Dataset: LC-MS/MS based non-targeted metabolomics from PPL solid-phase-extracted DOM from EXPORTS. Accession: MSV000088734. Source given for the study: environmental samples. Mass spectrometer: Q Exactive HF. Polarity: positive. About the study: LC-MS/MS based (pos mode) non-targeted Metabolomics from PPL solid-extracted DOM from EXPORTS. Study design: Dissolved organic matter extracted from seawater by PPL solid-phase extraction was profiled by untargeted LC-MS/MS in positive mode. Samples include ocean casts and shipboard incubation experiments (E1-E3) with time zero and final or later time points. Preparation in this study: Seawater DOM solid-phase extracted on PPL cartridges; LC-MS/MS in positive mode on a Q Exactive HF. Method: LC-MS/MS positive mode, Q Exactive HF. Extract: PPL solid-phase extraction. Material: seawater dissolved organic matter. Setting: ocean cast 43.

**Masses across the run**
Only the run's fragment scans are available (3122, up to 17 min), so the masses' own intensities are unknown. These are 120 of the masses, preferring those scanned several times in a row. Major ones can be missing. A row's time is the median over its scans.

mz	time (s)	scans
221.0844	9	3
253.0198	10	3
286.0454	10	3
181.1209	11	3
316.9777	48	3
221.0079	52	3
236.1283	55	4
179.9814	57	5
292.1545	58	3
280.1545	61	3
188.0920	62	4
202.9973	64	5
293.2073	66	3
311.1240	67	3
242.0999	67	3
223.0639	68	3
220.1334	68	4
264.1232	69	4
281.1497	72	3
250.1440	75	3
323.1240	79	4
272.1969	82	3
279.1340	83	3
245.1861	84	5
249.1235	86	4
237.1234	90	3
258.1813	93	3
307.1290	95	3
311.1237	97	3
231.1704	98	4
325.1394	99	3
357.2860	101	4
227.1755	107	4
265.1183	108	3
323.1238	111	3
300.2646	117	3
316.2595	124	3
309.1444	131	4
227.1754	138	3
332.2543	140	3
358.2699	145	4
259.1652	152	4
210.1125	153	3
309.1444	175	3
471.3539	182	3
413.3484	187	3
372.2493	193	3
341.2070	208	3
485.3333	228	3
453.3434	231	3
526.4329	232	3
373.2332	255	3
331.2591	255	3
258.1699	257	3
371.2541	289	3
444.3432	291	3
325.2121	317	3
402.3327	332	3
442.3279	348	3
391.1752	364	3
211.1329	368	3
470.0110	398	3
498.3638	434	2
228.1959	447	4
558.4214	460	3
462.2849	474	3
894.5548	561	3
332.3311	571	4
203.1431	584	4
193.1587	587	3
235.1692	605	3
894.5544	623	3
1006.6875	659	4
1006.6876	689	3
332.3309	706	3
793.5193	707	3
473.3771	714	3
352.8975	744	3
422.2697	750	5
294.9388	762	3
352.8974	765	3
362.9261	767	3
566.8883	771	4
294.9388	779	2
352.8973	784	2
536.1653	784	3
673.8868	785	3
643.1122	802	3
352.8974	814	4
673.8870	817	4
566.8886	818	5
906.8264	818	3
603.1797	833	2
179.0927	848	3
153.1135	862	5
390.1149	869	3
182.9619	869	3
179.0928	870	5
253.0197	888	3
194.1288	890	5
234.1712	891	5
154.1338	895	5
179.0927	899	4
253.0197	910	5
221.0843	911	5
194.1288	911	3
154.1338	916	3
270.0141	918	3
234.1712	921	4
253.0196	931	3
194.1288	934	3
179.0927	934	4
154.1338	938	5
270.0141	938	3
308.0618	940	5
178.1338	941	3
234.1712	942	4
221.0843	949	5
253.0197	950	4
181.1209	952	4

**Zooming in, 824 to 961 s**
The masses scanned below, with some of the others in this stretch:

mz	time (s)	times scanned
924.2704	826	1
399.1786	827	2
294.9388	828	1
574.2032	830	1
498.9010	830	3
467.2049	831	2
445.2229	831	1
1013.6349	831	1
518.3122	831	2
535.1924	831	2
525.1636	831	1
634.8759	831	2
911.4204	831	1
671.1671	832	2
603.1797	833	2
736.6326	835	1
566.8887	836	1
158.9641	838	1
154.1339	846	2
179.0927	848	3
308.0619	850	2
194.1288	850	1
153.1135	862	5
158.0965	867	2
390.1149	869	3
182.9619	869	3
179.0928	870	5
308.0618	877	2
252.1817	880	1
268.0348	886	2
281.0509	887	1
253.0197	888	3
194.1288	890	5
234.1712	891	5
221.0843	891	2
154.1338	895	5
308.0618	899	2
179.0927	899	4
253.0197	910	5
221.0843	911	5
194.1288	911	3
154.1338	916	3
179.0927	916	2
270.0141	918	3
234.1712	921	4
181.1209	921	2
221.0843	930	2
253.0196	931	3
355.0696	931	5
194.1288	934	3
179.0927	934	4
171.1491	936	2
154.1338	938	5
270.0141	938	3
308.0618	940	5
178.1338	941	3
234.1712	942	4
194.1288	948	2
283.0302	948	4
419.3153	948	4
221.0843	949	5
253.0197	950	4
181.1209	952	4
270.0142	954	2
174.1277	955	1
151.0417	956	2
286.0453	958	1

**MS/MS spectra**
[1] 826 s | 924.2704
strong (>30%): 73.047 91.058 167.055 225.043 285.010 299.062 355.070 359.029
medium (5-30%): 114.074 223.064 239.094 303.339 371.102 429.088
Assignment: Likely siloxane background ion.

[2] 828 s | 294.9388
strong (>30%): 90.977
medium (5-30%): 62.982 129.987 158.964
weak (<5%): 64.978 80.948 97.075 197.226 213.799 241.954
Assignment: Likely salt cluster ion.

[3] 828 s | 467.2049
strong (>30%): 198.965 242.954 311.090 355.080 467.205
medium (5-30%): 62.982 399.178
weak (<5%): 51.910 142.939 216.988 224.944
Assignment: Formula candidates: C20H36O10P+ 0.17. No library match.

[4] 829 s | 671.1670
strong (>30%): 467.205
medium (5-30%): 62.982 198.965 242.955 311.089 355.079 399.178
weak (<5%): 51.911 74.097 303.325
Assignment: Formula candidates: C22H37N2NaO18P+ 0.19. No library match.

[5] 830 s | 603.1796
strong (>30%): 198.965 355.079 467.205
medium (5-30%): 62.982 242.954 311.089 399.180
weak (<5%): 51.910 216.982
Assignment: Formula candidates: C21H36N2O16P+ 0.26. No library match.

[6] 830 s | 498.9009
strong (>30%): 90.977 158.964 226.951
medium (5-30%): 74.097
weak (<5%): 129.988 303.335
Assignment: Likely salt cluster ion.

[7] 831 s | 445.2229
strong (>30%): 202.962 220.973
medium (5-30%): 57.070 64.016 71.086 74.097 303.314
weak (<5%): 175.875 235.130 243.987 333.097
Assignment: Tentatively Docusate, CCCCC(CC)COC(=O)CC(C(=O)OCC(CC)CCCC)S(=O)(=O)O (C20H38O7S, [M+Na]+).
Peaks: 220.973: C4H6NaO7S+; 202.962: C4H4NaO6S+; 71.086: C5H11+; 57.070: C4H9+
Candidates for C20H38O7S [M+Na]+, with the chance of each: Docusate, CCCCC(CC)COC(=O)CC(C(=O)OCC(CC)CCCC)S(=O)(=O)O, p=56%; other, p=44%

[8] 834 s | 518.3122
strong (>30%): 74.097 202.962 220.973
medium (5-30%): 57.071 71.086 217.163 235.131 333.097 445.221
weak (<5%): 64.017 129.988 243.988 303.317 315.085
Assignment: Low-mass fragments fit 74.097 C4H12N+, 71.086 C5H11+, 57.071 C4H9+. Formula: undetermined. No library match.

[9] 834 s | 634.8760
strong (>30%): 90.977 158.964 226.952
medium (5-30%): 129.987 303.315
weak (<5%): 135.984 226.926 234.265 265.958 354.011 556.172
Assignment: Likely salt cluster ion.

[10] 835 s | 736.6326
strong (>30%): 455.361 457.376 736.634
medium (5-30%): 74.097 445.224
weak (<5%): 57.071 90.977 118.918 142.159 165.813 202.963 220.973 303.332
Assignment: Low-mass fragments fit 142.159 C9H20N+, 74.097 C4H12N+. Formula candidates: C40H87N3O6P+ 0.38. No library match.

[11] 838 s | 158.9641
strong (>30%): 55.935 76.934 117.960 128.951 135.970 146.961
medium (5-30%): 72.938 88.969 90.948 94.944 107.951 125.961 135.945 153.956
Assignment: Likely salt cluster ion.

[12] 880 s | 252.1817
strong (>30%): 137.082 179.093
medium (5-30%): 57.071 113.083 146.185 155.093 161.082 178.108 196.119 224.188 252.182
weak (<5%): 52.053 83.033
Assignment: Ion C12H22N5O+, likely [M+H]+ of C12H21N5O; structure open.
Peaks: 252.182: precursor; 224.188: C11H22N5+ (CO lost); 196.119: C8H14N5O+ (C4H8 lost); 179.093: C8H11N4O+ (C4H11N lost); 155.093: C6H11N4O+ (C6H11N lost); 137.082: C6H9N4+; 113.083: C4H9N4+; 57.071: C4H9+

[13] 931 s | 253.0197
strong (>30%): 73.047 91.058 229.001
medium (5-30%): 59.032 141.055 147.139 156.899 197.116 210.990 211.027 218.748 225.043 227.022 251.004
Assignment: Probably not a sample metabolite as such: iron adduct ion, FeC7H17O4S+.

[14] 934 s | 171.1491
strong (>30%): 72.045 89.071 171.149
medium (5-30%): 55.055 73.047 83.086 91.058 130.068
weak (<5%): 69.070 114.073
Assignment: Ion C9H19N2O+, likely [M+H]+ of C9H18N2O; structure open.
Peaks: 171.149: precursor; 89.071: C3H9N2O+ (C6H10 lost); 83.086: C6H11+ (C3H8N2O lost); 72.045: C3H6NO+ (C6H13N lost); 55.055: C4H7+
Candidates for C9H18N2O [M+H]+, with the chance of each: 3-Cyclohexyl-1,1-dimethylurea, CN(C)C(=O)NC1CCCCC1, p=14%; other, p=86%

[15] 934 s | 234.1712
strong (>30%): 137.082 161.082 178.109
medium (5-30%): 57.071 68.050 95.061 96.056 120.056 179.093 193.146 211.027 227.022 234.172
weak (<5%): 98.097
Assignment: Ion C12H20N5+, likely [M+H]+ of C12H19N5; structure open.
Peaks: 234.172: precursor; 193.146: C10H17N4+ (C2H3N lost); 178.109: C8H12N5+ (C4H8 lost); 161.082: C8H9N4+ (C4H11N lost); 137.082: C6H9N4+ (C6H11N lost); 120.056: C6H6N3+; 98.097: C6H12N+; 96.056: C4H6N3+; 95.061: C5H7N2+; 68.050: C4H6N+; 57.071: C4H9+

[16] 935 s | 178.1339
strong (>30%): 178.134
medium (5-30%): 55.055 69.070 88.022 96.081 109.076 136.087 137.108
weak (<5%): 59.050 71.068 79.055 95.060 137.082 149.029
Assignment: Ion formula C10H16N3+; adduct and structure open.
Peaks: 178.134: precursor; 137.108: C8H13N2+ (C2H3N lost); 136.087: C7H10N3+ (C3H6 lost); 109.076: C6H9N2+ (C4H7N lost); 96.081: C6H10N+ (C4H6N2 lost); 95.060: C5H7N2+ (C5H9N lost); 79.055: C6H7+ (C4H9N3 lost); 69.070: C5H9+; 55.055: C4H7+

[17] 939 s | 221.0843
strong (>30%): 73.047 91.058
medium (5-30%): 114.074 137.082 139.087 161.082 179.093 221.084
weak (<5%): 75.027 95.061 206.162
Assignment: Likely metal adduct ion.

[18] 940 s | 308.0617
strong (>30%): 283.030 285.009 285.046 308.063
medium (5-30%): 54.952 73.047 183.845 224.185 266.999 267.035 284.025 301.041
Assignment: Likely metal adduct ion.

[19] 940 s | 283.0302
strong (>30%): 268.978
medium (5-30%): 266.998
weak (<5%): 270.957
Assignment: Likely inorganic or metal-containing ion.

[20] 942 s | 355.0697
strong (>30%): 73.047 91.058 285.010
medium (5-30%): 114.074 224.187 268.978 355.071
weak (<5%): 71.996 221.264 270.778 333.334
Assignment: Likely siloxane background ion.

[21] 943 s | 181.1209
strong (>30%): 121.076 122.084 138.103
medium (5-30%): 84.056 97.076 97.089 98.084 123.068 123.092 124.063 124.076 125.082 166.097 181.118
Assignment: Low-mass fragments fit 125.082 C5H9N4+, 124.076 C7H10NO+, 123.092 C7H11N2+, 121.076 C7H9N2+, 84.056 C3H6N3+. Formula: undetermined. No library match.

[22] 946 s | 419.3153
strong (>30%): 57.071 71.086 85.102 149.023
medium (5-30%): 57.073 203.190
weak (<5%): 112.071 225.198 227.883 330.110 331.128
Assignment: Ion C26H43O4+, likely [M+H]+ of C26H42O4; structure open. Class: Benzene and substituted derivatives.
Peaks: 149.023: C8H5O3+; 85.102: C6H13+; 71.086: C5H11+; 57.071: C4H9+

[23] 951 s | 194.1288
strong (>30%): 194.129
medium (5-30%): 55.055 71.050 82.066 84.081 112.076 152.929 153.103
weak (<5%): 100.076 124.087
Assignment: Ion C10H16N3O+, likely [M+H]+ of C10H15N3O; structure open.
Peaks: 194.129: precursor; 153.103: C8H13N2O+ (C2H3N lost); 124.087: C6H10N3+ (C4H6O lost); 112.076: C6H10NO+ (C4H6N2 lost); 100.076: C5H10NO+ (C5H6N2 lost); 84.081: C5H10N+; 82.066: C5H8N+; 71.050: C4H7O+; 55.055: C4H7+

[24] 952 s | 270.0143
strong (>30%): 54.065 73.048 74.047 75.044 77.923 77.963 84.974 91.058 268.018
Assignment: Likely siloxane background ion. A better scan would help confirm this.

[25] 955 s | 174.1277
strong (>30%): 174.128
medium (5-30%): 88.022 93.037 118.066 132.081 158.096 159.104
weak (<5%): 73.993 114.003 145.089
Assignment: Tentatively 2,2,4-Trimethyl-1,2-dihydroquinoline, CC1=CC(C)(C)Nc2ccccc21 or a related isomer (C12H15N, [M+H]+).
Peaks: 174.128: precursor; 159.104: C11H13N+•; 145.089: C10H11N+•; 132.081: C9H10N+ (C3H6 lost); 118.066: C8H8N+ (C4H8 lost)
Candidates for C12H15N [M+H]+, with the chance of each: 2,2,4-Trimethyl-1,2-dihydroquinoline, CC1=CC(C)(C)Nc2ccccc21, p=40%; other, p=60%

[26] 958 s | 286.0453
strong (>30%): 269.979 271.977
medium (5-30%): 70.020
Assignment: Likely inorganic or metal-containing ion. A better scan would help confirm this.

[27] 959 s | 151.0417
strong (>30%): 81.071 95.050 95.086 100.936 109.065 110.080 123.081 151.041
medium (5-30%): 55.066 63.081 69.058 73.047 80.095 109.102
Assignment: Formula: undetermined. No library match.

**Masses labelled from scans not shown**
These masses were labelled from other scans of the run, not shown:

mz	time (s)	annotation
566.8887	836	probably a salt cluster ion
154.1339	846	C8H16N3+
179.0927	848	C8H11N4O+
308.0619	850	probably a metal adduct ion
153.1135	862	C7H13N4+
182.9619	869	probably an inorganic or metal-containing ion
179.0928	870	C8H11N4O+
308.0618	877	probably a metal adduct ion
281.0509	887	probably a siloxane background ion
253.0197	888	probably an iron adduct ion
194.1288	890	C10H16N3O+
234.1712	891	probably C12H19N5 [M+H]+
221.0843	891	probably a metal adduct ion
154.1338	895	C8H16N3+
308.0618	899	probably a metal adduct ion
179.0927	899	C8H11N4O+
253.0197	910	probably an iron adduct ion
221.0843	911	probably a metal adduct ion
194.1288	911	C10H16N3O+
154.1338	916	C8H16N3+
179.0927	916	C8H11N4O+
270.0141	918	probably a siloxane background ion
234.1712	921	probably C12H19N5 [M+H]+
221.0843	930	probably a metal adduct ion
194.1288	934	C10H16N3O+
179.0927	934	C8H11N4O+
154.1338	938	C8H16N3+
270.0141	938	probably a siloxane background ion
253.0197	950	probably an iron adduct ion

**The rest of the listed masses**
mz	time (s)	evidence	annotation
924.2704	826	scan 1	probably a siloxane background ion
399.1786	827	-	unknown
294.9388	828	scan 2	probably a salt cluster ion
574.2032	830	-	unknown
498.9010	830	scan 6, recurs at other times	probably a salt cluster ion (perhaps background, or a peak's tail)
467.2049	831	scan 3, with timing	probably [M+2Na-H]+ of the molecule that gives 445.2229 (tentatively Docusate), usually a lab contaminant
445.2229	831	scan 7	tentatively Docusate, C20H38O7S [M+Na]+, usually a lab contaminant
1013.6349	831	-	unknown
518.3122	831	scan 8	unknown
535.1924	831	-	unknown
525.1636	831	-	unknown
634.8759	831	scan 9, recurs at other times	probably a salt cluster ion (perhaps background, or a peak's tail)
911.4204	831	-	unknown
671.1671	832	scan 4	unknown
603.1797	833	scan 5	unknown
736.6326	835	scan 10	unknown
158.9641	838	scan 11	probably a salt cluster ion
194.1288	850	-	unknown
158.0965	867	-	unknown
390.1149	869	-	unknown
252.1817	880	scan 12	probably C12H21N5O [M+H]+
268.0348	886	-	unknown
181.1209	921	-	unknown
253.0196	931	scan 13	probably an iron adduct ion
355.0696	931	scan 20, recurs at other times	probably a siloxane background ion (perhaps background, or a peak's tail)
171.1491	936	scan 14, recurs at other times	probably C9H18N2O [M+H]+ (perhaps background, or a peak's tail)
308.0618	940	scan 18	probably a metal adduct ion
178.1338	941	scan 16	C10H16N3+
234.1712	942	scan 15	probably C12H19N5 [M+H]+
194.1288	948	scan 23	probably C10H15N3O [M+H]+
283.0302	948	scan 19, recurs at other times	probably an inorganic or metal-containing ion (perhaps background, or a peak's tail)
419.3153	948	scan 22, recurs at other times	probably C26H42O4 [M+H]+ (perhaps background, or a peak's tail)
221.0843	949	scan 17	probably a metal adduct ion
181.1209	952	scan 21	unknown
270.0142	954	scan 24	probably a siloxane background ion
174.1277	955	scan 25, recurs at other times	tentatively 2,2,4-Trimethyl-1,2-dihydroquinoline or an isomer, C12H15N [M+H]+, usually a lab contaminant (perhaps background, or a peak's tail)
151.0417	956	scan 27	unknown
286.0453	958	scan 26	probably an inorganic or metal-containing ion

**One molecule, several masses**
- At 831 s, 2 masses probably come from one molecule, tentatively Docusate (C20H38O7S), usually a lab contaminant: 445.2229 [M+Na]+ and 467.2049 [M+2Na-H]+.